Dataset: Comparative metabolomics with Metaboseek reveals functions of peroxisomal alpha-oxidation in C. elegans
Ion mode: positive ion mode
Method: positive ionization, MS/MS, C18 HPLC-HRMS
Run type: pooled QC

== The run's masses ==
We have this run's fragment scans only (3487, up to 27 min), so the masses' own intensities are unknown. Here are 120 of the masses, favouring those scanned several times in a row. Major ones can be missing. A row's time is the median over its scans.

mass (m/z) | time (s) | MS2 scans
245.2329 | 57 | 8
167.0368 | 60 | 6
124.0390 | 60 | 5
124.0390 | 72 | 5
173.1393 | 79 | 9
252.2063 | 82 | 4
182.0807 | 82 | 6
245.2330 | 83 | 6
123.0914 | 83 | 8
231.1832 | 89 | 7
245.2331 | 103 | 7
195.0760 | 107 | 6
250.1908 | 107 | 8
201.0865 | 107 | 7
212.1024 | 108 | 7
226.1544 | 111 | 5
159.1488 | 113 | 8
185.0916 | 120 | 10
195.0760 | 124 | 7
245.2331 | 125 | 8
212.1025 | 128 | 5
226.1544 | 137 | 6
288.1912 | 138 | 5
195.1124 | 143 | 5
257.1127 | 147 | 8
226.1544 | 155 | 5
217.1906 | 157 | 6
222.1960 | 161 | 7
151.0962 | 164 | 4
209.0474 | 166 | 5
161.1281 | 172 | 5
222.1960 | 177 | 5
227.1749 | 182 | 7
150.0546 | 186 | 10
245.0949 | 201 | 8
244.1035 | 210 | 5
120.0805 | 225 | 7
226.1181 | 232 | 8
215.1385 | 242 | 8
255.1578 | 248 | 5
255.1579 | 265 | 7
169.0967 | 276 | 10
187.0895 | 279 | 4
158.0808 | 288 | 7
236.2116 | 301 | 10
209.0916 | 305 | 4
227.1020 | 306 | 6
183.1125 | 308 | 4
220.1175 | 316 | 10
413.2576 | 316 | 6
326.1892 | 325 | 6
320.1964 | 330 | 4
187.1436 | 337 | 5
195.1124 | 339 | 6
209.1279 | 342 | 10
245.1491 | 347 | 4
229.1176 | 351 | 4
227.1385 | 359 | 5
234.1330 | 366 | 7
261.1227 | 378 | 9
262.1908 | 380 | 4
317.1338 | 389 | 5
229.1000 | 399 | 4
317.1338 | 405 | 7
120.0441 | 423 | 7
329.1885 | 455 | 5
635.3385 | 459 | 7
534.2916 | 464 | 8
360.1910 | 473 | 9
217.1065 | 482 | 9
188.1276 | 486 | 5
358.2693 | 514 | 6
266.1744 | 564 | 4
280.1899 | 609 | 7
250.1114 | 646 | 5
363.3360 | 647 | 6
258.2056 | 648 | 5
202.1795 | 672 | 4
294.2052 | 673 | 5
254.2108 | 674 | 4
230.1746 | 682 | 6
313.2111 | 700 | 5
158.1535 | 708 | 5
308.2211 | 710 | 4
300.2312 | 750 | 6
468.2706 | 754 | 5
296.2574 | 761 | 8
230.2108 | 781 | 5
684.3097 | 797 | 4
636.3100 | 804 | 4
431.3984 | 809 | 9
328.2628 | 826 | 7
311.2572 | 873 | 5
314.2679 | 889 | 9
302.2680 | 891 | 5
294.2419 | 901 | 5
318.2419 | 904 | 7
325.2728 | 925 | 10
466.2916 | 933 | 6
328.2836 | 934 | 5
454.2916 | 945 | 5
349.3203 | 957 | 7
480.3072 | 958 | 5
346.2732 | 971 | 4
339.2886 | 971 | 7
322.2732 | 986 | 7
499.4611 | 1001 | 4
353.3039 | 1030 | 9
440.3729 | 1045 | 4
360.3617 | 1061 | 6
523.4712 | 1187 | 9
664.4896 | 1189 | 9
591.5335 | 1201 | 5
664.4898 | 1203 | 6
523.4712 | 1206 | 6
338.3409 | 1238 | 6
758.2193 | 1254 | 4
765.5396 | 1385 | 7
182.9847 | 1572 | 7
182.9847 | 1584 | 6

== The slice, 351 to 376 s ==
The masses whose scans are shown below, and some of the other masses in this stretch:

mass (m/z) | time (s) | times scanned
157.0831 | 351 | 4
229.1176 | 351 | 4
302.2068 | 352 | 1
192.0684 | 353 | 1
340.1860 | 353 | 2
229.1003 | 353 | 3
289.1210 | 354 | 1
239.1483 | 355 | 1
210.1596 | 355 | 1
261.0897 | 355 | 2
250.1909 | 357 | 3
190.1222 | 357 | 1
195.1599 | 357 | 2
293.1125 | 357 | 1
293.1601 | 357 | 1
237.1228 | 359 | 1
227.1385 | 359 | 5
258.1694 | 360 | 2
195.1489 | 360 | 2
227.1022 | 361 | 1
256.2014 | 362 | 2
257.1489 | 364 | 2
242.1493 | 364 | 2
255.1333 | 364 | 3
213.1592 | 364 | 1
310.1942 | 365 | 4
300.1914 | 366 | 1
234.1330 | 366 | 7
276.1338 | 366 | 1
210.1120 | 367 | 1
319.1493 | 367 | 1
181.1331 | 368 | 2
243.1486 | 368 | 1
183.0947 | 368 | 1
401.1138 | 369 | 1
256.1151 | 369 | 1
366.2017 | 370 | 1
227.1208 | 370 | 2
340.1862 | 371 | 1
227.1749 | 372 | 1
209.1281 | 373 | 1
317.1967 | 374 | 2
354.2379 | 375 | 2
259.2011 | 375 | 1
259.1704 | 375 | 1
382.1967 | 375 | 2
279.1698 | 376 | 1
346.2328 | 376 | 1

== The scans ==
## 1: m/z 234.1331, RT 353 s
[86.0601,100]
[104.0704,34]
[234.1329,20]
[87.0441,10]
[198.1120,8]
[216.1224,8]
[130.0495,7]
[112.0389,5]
[M+H]+, C10H19NO5, CC(C)(CO)C(O)C(=O)NCCCC(=O)O, Hopantenic acid [level 2]. Class: Organic acids and derivatives > Carboxylic acids and derivatives.
Peak assignments: 234.1329 = precursor | 216.1224 = C10H18NO4+ (H2O lost) | 198.1120 = C10H16NO3+ (2 H2O lost) | 130.0495 = C5H8NO3+ (piece *C(=O)NCCCC(=O)O) | 112.0389 = C5H6NO2+ | 104.0704 = C4H10NO2+ (piece *NCCCC(=O)O) | 87.0441 = C4H7O2+ (piece *CCCC(=O)O) | 86.0601 = C4H8NO+ (C6H12O4 lost)

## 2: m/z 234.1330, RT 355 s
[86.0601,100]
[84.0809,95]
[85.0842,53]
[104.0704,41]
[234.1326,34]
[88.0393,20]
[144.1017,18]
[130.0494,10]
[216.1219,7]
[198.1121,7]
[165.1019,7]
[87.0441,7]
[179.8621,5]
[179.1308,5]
[M+H]+ of C10H19NO5; a weak lead is Hopantenic acid, CC(C)(CO)C(O)C(=O)NCCCC(=O)O or something close to it.
Peak assignments: 234.1326 = precursor | 216.1219 = C10H18NO4+ (H2O lost) | 198.1121 = C10H16NO3+ (2 H2O lost) | 144.1017 = C7H14NO2+ (C3H6O3 lost) | 130.0494 = C5H8NO3+ (C5H12O2 lost) | 104.0704 = C4H10NO2+ (C6H10O3 lost) | 88.0393 = C3H6NO2+ (C7H14O3 lost) | 87.0441 = C4H7O2+ (C6H13NO3 lost) | 86.0601 = C4H8NO+ (C6H12O4 lost) | 84.0809 = C5H10N+ (C5H10O5 lost)
Structure candidates for C10H19NO5 [M+H]+, most likely first: Hopantenic acid, CC(C)(CO)C(O)C(=O)NCCCC(=O)O (0.39) | none of these (0.61)

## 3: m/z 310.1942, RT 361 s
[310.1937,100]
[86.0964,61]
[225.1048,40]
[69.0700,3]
Ion formula probably C16H28N3OS+.
Peak assignments: 310.1937 = precursor | 225.1048 = C11H17N2OS+ (C5H11N lost) | 86.0964 = C5H12N+ | 69.0700 = C5H9+

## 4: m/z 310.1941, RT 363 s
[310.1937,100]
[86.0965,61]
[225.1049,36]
Ion formula probably C16H28N3OS+.
Peak assignments: 310.1937 = precursor | 225.1049 = C11H17N2OS+ (C5H11N lost) | 86.0965 = C5H12N+

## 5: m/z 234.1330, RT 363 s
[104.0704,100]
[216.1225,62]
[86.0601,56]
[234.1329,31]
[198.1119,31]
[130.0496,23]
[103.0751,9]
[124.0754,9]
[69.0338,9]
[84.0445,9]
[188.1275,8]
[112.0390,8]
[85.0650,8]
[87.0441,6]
Level 3: C10H19NO5 | [M+H]+ | Hopantenic acid or isomer | CC(C)(CO)C(O)C(=O)NCCCC(=O)O.
Peak assignments: 234.1329 = precursor | 216.1225 = C10H18NO4+ (H2O lost) | 198.1119 = C10H16NO3+ (2 H2O lost) | 130.0496 = C5H8NO3+ (C5H12O2 lost) | 112.0390 = C5H6NO2+ | 104.0704 = C4H10NO2+ (C6H10O3 lost) | 103.0751 = C5H11O2+ (C5H9NO3 lost) | 87.0441 = C4H7O2+ (C6H13NO3 lost) | 86.0601 = C4H8NO+ (C6H12O4 lost) | 85.0650 = C5H9O+ (C5H11NO4 lost) | 84.0445 = C4H6NO+ (C6H14O4 lost) | 69.0338 = C4H5O+ (C6H15NO4 lost)

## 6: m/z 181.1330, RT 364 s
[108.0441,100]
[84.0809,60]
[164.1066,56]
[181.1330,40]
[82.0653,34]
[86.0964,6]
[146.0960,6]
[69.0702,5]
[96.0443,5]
Composition C10H17N2O+; not identified further.
Peak assignments: 181.1330 = precursor | 164.1066 = C10H14NO+ (NH3 lost) | 146.0960 = C10H12N+ (H2O + NH3 lost) | 108.0441 = C6H6NO+ (C4H11N lost) | 96.0443 = C5H6NO+ (C5H11N lost) | 86.0964 = C5H12N+ (C5H5NO lost) | 84.0809 = C5H10N+ (C5H7NO lost) | 82.0653 = C5H8N+ (C5H9NO lost) | 69.0702 = C5H9+ (C5H8N2O lost)

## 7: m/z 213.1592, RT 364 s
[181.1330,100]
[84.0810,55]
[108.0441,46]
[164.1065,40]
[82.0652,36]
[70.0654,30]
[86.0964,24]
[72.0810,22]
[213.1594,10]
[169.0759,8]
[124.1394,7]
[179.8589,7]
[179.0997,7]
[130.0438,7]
Composition C11H21N2O2+; not identified further.
Peak assignments: 213.1594 = precursor | 181.1330 = C10H17N2O+ (CH4O lost) | 164.1065 = C10H14NO+ | 108.0441 = C6H6NO+ | 86.0964 = C5H12N+ (C6H9NO2 lost) | 84.0810 = C5H10N+ (C6H11NO2 lost) | 82.0652 = C5H8N+ (C6H13NO2 lost) | 72.0810 = C4H10N+ (C7H11NO2 lost) | 70.0654 = C4H8N+ (C7H13NO2 lost)

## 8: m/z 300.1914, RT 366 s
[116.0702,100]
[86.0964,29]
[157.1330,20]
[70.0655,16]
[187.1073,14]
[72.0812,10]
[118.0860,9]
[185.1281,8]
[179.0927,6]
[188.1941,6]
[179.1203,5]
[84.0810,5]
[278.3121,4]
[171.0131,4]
Likely formula C14H25N3O4 ([M+H]+, ion C14H26N3O4+). Class: Carboxylic acids and derivatives.
Peak assignments: 187.1073 = C8H15N2O3+ (C6H11NO lost) | 185.1281 = C9H17N2O2+ (C5H9NO2 lost) | 157.1330 = C8H17N2O+ (C6H9NO3 lost) | 118.0860 = C5H12NO2+ (C9H14N2O2 lost) | 116.0702 = C5H10NO2+ (C9H16N2O2 lost) | 86.0964 = C5H12N+ | 84.0810 = C5H10N+ | 72.0812 = C4H10N+ | 70.0655 = C4H8N+
Structure candidates for C14H25N3O4 [M+H]+, most likely first: Ala-Ile-Pro, CCC(C)C(NC(=O)C(C)N)C(=O)N1CCCC1C(=O)O (0.11) | Ala-Leu-Pro, CC(C)CC(NC(=O)C(C)N)C(=O)N1CCCC1C(=O)O (0.09) | none of these (0.80)

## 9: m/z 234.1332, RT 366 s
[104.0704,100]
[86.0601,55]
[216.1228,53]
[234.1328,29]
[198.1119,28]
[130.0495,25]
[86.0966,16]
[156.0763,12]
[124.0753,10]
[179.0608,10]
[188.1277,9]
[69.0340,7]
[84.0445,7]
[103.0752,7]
Formula C10H19NO5, ion [M+H]+. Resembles Hopantenic acid (CC(C)(CO)C(O)C(=O)NCCCC(=O)O) but not peak for peak; possibly an isomer.
Peak assignments: 234.1328 = precursor | 216.1228 = C10H18NO4+ (H2O lost) | 198.1119 = C10H16NO3+ (2 H2O lost) | 130.0495 = C5H8NO3+ (C5H12O2 lost) | 104.0704 = C4H10NO2+ (C6H10O3 lost) | 103.0752 = C5H11O2+ (C5H9NO3 lost) | 86.0601 = C4H8NO+ (C6H12O4 lost) | 84.0445 = C4H6NO+ (C6H14O4 lost) | 69.0340 = C4H5O+ (C6H15NO4 lost)

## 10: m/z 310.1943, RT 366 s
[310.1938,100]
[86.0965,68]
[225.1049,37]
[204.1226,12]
Ion formula probably C16H28N3OS+.
Peak assignments: 310.1938 = precursor | 225.1049 = C11H17N2OS+ (C5H11N lost) | 86.0965 = C5H12N+

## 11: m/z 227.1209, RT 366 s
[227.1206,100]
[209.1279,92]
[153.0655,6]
Ion formula probably C11H19N2OS+. This scan alone may not settle the call.

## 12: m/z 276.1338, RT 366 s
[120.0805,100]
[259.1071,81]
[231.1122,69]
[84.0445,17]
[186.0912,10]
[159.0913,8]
Composition C14H18N3O3+; not identified further. Class: Carboxylic acids and derivatives.
Peak assignments: 259.1071 = C14H15N2O3+ (NH3 lost) | 231.1122 = C13H15N2O2+ (CH3NO lost) | 186.0912 = C12H12NO+ (C2H6N2O2 lost) | 159.0913 = C10H11N2+ (C4H7NO3 lost) | 120.0805 = C8H10N+ (C6H8N2O3 lost) | 84.0445 = C4H6NO+ (C10H12N2O2 lost)

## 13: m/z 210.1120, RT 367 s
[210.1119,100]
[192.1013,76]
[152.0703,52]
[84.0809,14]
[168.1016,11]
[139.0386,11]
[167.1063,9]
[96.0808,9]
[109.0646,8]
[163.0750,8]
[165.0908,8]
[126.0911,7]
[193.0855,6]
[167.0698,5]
Likely formula C11H15NO3 ([M+H]+, ion C11H16NO3+). Class: Pyrans.
Peak assignments: 210.1119 = precursor | 193.0855 = C11H13O3+ (NH3 lost) | 192.1013 = C11H14NO2+ (H2O lost) | 168.1016 = C9H14NO2+ (C2H2O lost) | 167.1063 = C10H15O2+ (HNCO lost) | 167.0698 = C9H11O3+ (C2H5N lost) | 165.0908 = C10H13O2+ (CH3NO lost) | 163.0750 = C10H11O2+ (CH5NO lost) | 152.0703 = C8H10NO2+ (C3H6O lost) | 139.0386 = C7H7O3+ (C4H9N lost) | 126.0911 = C7H12NO+ (C4H4O2 lost) | 109.0646 = C7H9O+ (C4H7NO2 lost) | 96.0808 = C6H10N+ (C5H6O3 lost) | 84.0809 = C5H10N+ (C6H6O3 lost)

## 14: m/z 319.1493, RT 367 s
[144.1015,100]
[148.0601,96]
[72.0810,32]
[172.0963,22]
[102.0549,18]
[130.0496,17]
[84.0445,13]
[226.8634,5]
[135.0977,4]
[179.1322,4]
Likely formula C13H22N2O7 ([M+H]+, ion C13H23N2O7+). Class: Carboxylic acids and derivatives.
Peak assignments: 172.0963 = C8H14NO3+ (C5H9NO4 lost) | 148.0601 = C5H10NO4+ (C8H13NO3 lost) | 144.1015 = C7H14NO2+ (C6H9NO5 lost) | 130.0496 = C5H8NO3+ (C8H15NO4 lost) | 102.0549 = C4H8NO2+ | 84.0445 = C4H6NO+ | 72.0810 = C4H10N+
Structure candidates for C13H22N2O7 [M+H]+, most likely first: CC(O)C(=O)NC(C(=O)NC(CCC(=O)O)C(=O)O)C(C)C (in silico) (0.15) | none of these (0.85)

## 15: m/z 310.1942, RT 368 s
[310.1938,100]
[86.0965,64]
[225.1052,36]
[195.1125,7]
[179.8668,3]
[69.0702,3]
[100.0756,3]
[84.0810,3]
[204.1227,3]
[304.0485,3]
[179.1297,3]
Ion formula probably C16H28N3OS+.
Peak assignments: 310.1938 = precursor | 225.1052 = C11H17N2OS+ (C5H11N lost) | 100.0756 = C5H10NO+ | 86.0965 = C5H12N+ | 84.0810 = C5H10N+ | 69.0702 = C5H9+

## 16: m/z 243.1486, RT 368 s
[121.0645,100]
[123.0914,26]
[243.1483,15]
Likely formula C15H18N2O ([M+H]+, ion C15H19N2O+).
Peak assignments: 243.1483 = precursor | 123.0914 = C7H11N2+ (C8H8O lost) | 121.0645 = C8H9O+ (C7H10N2 lost)

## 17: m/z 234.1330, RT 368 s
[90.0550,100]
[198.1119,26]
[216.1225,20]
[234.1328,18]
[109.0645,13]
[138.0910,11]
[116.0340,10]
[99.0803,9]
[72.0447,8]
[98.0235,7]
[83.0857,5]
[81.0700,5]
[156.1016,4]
Level 3: related to the [M+H]+ ion of pantothenic acid, CC(C)(CO)C(O)C(=O)NCCC(=O)O, with +CH2 (+14.0157 Da). So [M+H]+ of C10H19NO5. Probably one more CH2 (methylated form or homolog); the site is not known. Treat the relationship as a lead only.
Peak assignments: 234.1328 = precursor | 216.1225 = C10H18NO4+ (H2O lost) | 198.1119 = C10H16NO3+ (2 H2O lost) | 156.1016 = C8H14NO2+ (C2H6O3 lost) | 138.0910 = C8H12NO+ | 116.0340 = C4H6NO3+ (C6H14O2 lost) | 109.0645 = C7H9O+ | 99.0803 = C6H11O+ (C4H9NO4 lost) | 98.0235 = C4H4NO2+ | 90.0550 = C3H8NO2+ (C7H12O3 lost) | 83.0857 = C6H11+ (C4H9NO5 lost) | 81.0700 = C6H9+ (C4H11NO5 lost) | 72.0447 = C3H6NO+ (C7H14O4 lost)

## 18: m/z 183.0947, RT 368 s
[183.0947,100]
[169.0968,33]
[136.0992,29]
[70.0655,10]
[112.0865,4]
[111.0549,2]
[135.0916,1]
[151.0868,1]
Formula: undetermined. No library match.

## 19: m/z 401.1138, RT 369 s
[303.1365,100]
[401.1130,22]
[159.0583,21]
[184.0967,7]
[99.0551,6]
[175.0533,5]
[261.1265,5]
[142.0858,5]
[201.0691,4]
[M+H]+ of C13H25N2O8PS; best candidate, uncertain: S-acetylphosphopantotheine, CC(=O)SCCNC(=O)CCNC(=O)C(O)C(C)(C)COP(=O)(O)O. Class: Carboxylic acids and derivatives.
Peak assignments: 401.1130 = precursor | 303.1365 = C13H23N2O4S+ (H3PO4 lost) | 261.1265 = C11H21N2O3S+ (C2H5O5P lost) | 201.0691 = C8H13N2O2S+ | 184.0967 = C9H14NO3+ | 175.0533 = C6H11N2O2S+ | 159.0583 = C6H11N2OS+ | 142.0858 = C7H12NO2+ | 99.0551 = C4H7N2O+
Structure candidates for C13H25N2O8PS [M+H]+, most likely first: S-acetylphosphopantotheine, CC(=O)SCCNC(=O)CCNC(=O)C(O)C(C)(C)COP(=O)(O)O (0.70) | none of these (0.30)

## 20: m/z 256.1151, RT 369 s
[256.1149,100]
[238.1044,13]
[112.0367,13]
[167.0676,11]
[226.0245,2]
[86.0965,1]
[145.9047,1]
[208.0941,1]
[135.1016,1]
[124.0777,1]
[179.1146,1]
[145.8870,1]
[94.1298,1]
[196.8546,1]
This mass peaks at the same time as that of scan 1, and the two masses fit one molecule, C10H19NO5, as [M+H]+ there and [M+Na]+ here. So this ion is probably C10H19NNaO5+.
Peak assignments: 256.1149 = precursor | 238.1044 = C10H17NNaO4+ (H2O lost) | 208.0941 = C9H15NNaO3+ (CH4O2 lost) | 167.0676 = C7H12NaO3+ (C3H7NO2 lost) | 135.1016 = C6H15O3+ (C4H4NNaO2 lost) | 112.0367 = C3H7NNaO2+ (C7H12O3 lost) | 86.0965 = C5H12N+ (C5H7NaO5 lost)
Structure candidates for C10H19NO5 [M+Na]+, most likely first: COC(C(=O)NCCC(=O)O)C(C)(C)CO (0.11) | COCC(C)(C)C(O)C(=O)NCCC(=O)O (0.08) | CC(O)C(C)(C)C(O)C(=O)NCCC(=O)O (0.04) | CC(C)(CCO)C(O)C(=O)NCCC(=O)O (0.04) | none of these (0.73)

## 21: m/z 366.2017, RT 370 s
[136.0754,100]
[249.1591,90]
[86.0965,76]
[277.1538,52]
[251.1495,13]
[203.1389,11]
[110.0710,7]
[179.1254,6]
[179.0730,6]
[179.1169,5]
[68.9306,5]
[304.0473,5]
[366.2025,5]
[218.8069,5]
[M+H]+ of C18H27N3O5; a weak lead is Tyr-Leu-Ala, CC(C)CC(NC(=O)C(N)Cc1ccc(O)cc1)C(=O)NC(C)C(=O)O or something close to it.
Peak assignments: 366.2025 = precursor | 277.1538 = C15H21N2O3+ (C3H7NO2 lost) | 249.1591 = C14H21N2O2+ (C4H7NO3 lost) | 203.1389 = C9H19N2O3+ (C9H9NO2 lost) | 179.1169 = C10H15N2O+ (C8H13NO4 lost) | 136.0754 = C8H10NO+ | 110.0710 = C5H8N3+ | 86.0965 = C5H12N+
Structure candidates for C18H27N3O5 [M+H]+, most likely first: Tyr-Leu-Ala, CC(C)CC(NC(=O)C(N)Cc1ccc(O)cc1)C(=O)NC(C)C(=O)O (0.08) | Tyr-Ile-Ala, CCC(C)C(NC(=O)C(N)Cc1ccc(O)cc1)C(=O)NC(C)C(=O)O (0.03) | none of these (0.89)

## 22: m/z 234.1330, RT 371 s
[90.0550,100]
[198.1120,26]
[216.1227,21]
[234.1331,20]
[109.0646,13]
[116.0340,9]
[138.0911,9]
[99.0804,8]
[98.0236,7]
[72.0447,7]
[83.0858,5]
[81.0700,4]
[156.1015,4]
Level 3: related to the [M+H]+ ion of pantothenic acid, CC(C)(CO)C(O)C(=O)NCCC(=O)O, with +CH2 (+14.0157 Da). So [M+H]+ of C10H19NO5. The formula is firmer than the structure.
Peak assignments: 234.1331 = precursor | 216.1227 = C10H18NO4+ (H2O lost) | 198.1120 = C10H16NO3+ (2 H2O lost) | 156.1015 = C8H14NO2+ (C2H6O3 lost) | 138.0911 = C8H12NO+ | 116.0340 = C4H6NO3+ (C6H14O2 lost) | 109.0646 = C7H9O+ | 99.0804 = C6H11O+ (C4H9NO4 lost) | 98.0236 = C4H4NO2+ | 90.0550 = C3H8NO2+ (C7H12O3 lost) | 83.0858 = C6H11+ (C4H9NO5 lost) | 81.0700 = C6H9+ (C4H11NO5 lost) | 72.0447 = C3H6NO+ (C7H14O4 lost)

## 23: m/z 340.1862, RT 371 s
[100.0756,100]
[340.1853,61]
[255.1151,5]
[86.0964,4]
Ion formula probably C16H26N3O5+.
Peak assignments: 340.1853 = precursor | 100.0756 = C5H10NO+ | 86.0964 = C5H12N+

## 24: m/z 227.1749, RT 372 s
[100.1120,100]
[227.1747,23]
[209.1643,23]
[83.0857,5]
[M+H]+ of C12H22N2O2; best candidate, uncertain: 1,8-diazacyclotetradecane-2,7-dione, O=C1CCCCC(=O)NCCCCCCN1.
Peak assignments: 227.1747 = precursor | 209.1643 = C12H21N2O+ (H2O lost) | 100.1120 = C6H14N+ (C6H9NO2 lost) | 83.0857 = C6H11+ (C6H12N2O2 lost)
Structure candidates for C12H22N2O2 [M+H]+, most likely first: 1,8-diazacyclotetradecane-2,7-dione, O=C1CCCCC(=O)NCCCCCCN1 (0.62) | none of these (0.38)

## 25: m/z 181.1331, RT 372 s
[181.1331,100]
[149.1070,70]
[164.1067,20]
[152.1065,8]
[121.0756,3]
Likely formula C10H16N2O ([M+H]+, ion C10H17N2O+).
Peak assignments: 181.1331 = precursor | 164.1067 = C10H14NO+ (NH3 lost) | 152.1065 = C9H14NO+ (CH3N lost) | 149.1070 = C9H13N2+ (CH4O lost) | 121.0756 = C7H9N2+ (C3H8O lost)

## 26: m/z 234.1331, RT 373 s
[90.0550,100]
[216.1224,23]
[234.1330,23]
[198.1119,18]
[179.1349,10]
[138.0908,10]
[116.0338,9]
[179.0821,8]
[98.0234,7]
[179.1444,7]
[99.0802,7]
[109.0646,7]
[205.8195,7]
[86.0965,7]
Likely formula C10H19NO5 ([M+H]+, ion C10H20NO5+).
Peak assignments: 234.1330 = precursor | 216.1224 = C10H18NO4+ (H2O lost) | 198.1119 = C10H16NO3+ (2 H2O lost) | 138.0908 = C8H12NO+ | 116.0338 = C4H6NO3+ (C6H14O2 lost) | 109.0646 = C7H9O+ | 99.0802 = C6H11O+ (C4H9NO4 lost) | 98.0234 = C4H4NO2+ | 90.0550 = C3H8NO2+ (C7H12O3 lost) | 86.0965 = C5H12N+ (C5H8O5 lost)
Structure candidates for C10H19NO5 [M+H]+, most likely first: CC(O)C(C)(C)C(O)C(=O)NCCC(=O)O (0.20) | CCC(C)(CO)C(O)C(=O)NCCC(=O)O (in silico) (0.10) | CC(C)(CCO)C(O)C(=O)NCCC(=O)O (0.03) | none of these (0.67)

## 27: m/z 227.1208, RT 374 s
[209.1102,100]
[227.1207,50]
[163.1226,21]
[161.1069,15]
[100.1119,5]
Likely formula C11H18N2OS ([M+H]+, ion C11H19N2OS+).
Peak assignments: 227.1207 = precursor | 209.1102 = C11H17N2S+ (H2O lost) | 163.1226 = C10H15N2+ (CH4OS lost) | 161.1069 = C10H13N2+ | 100.1119 = C6H14N+ (C5H5NOS lost)
Structure candidates for C11H18N2OS [M+H]+, most likely first: 3-methyl-1-(5-propan-2-yl-1,3-thiazol-2-yl)pyrrolidin-3-ol, CC(C)c1cnc(N2CCC(C)(O)C2)s1 (0.12) | none of these (0.88)

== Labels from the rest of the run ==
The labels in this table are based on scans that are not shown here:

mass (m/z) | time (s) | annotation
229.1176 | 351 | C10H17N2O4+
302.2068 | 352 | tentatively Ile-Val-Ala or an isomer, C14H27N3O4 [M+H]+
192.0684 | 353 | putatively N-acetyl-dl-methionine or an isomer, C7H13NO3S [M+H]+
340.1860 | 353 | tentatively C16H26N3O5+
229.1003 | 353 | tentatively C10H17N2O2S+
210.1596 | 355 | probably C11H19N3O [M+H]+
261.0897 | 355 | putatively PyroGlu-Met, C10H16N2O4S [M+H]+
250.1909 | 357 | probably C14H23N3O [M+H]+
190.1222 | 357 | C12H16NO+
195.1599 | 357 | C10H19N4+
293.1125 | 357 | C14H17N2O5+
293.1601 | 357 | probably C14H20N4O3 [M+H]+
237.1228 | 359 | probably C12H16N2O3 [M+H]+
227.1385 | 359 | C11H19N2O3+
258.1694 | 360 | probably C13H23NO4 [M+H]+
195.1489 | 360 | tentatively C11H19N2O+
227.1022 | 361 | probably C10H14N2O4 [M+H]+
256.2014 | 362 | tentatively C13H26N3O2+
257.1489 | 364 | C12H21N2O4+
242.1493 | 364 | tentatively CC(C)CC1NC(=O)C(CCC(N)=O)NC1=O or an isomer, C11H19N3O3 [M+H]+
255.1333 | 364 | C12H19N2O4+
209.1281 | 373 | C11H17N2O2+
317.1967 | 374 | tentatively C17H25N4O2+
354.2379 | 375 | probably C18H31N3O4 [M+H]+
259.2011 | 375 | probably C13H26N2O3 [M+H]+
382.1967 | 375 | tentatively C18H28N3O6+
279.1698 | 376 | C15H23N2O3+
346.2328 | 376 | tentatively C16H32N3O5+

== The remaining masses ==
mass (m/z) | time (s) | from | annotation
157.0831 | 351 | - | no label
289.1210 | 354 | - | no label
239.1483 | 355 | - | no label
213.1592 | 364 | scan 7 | C11H21N2O2+
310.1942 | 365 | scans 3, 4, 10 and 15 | tentatively C16H28N3OS+
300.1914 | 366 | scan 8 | probably C14H25N3O4 [M+H]+
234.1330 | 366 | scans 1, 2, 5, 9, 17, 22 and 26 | putatively Hopantenic acid, C10H19NO5 [M+H]+
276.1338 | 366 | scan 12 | C14H18N3O3+
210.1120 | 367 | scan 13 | probably C11H15NO3 [M+H]+
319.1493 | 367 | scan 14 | probably C13H22N2O7 [M+H]+
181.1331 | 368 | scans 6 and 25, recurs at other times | probably C10H16N2O [M+H]+ (perhaps background, or a peak's tail)
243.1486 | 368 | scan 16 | probably C15H18N2O [M+H]+
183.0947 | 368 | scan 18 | no label
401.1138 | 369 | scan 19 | tentatively S-acetylphosphopantotheine, C13H25N2O8PS [M+H]+
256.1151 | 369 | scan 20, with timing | probably [M+Na]+ of the molecule that gives 234.1330 (putatively Hopantenic acid)
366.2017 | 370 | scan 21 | tentatively Tyr-Leu-Ala or an isomer, C18H27N3O5 [M+H]+
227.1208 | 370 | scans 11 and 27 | probably C11H18N2OS [M+H]+
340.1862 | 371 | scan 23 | tentatively C16H26N3O5+
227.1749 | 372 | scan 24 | tentatively 1,8-diazacyclotetradecane-2,7-dione, C12H22N2O2 [M+H]+, usually a lab contaminant
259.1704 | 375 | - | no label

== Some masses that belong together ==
- At 366 s, 2 masses probably come from one molecule, putatively Hopantenic acid (C10H19NO5): 234.1330 [M+H]+ and 256.1151 [M+Na]+.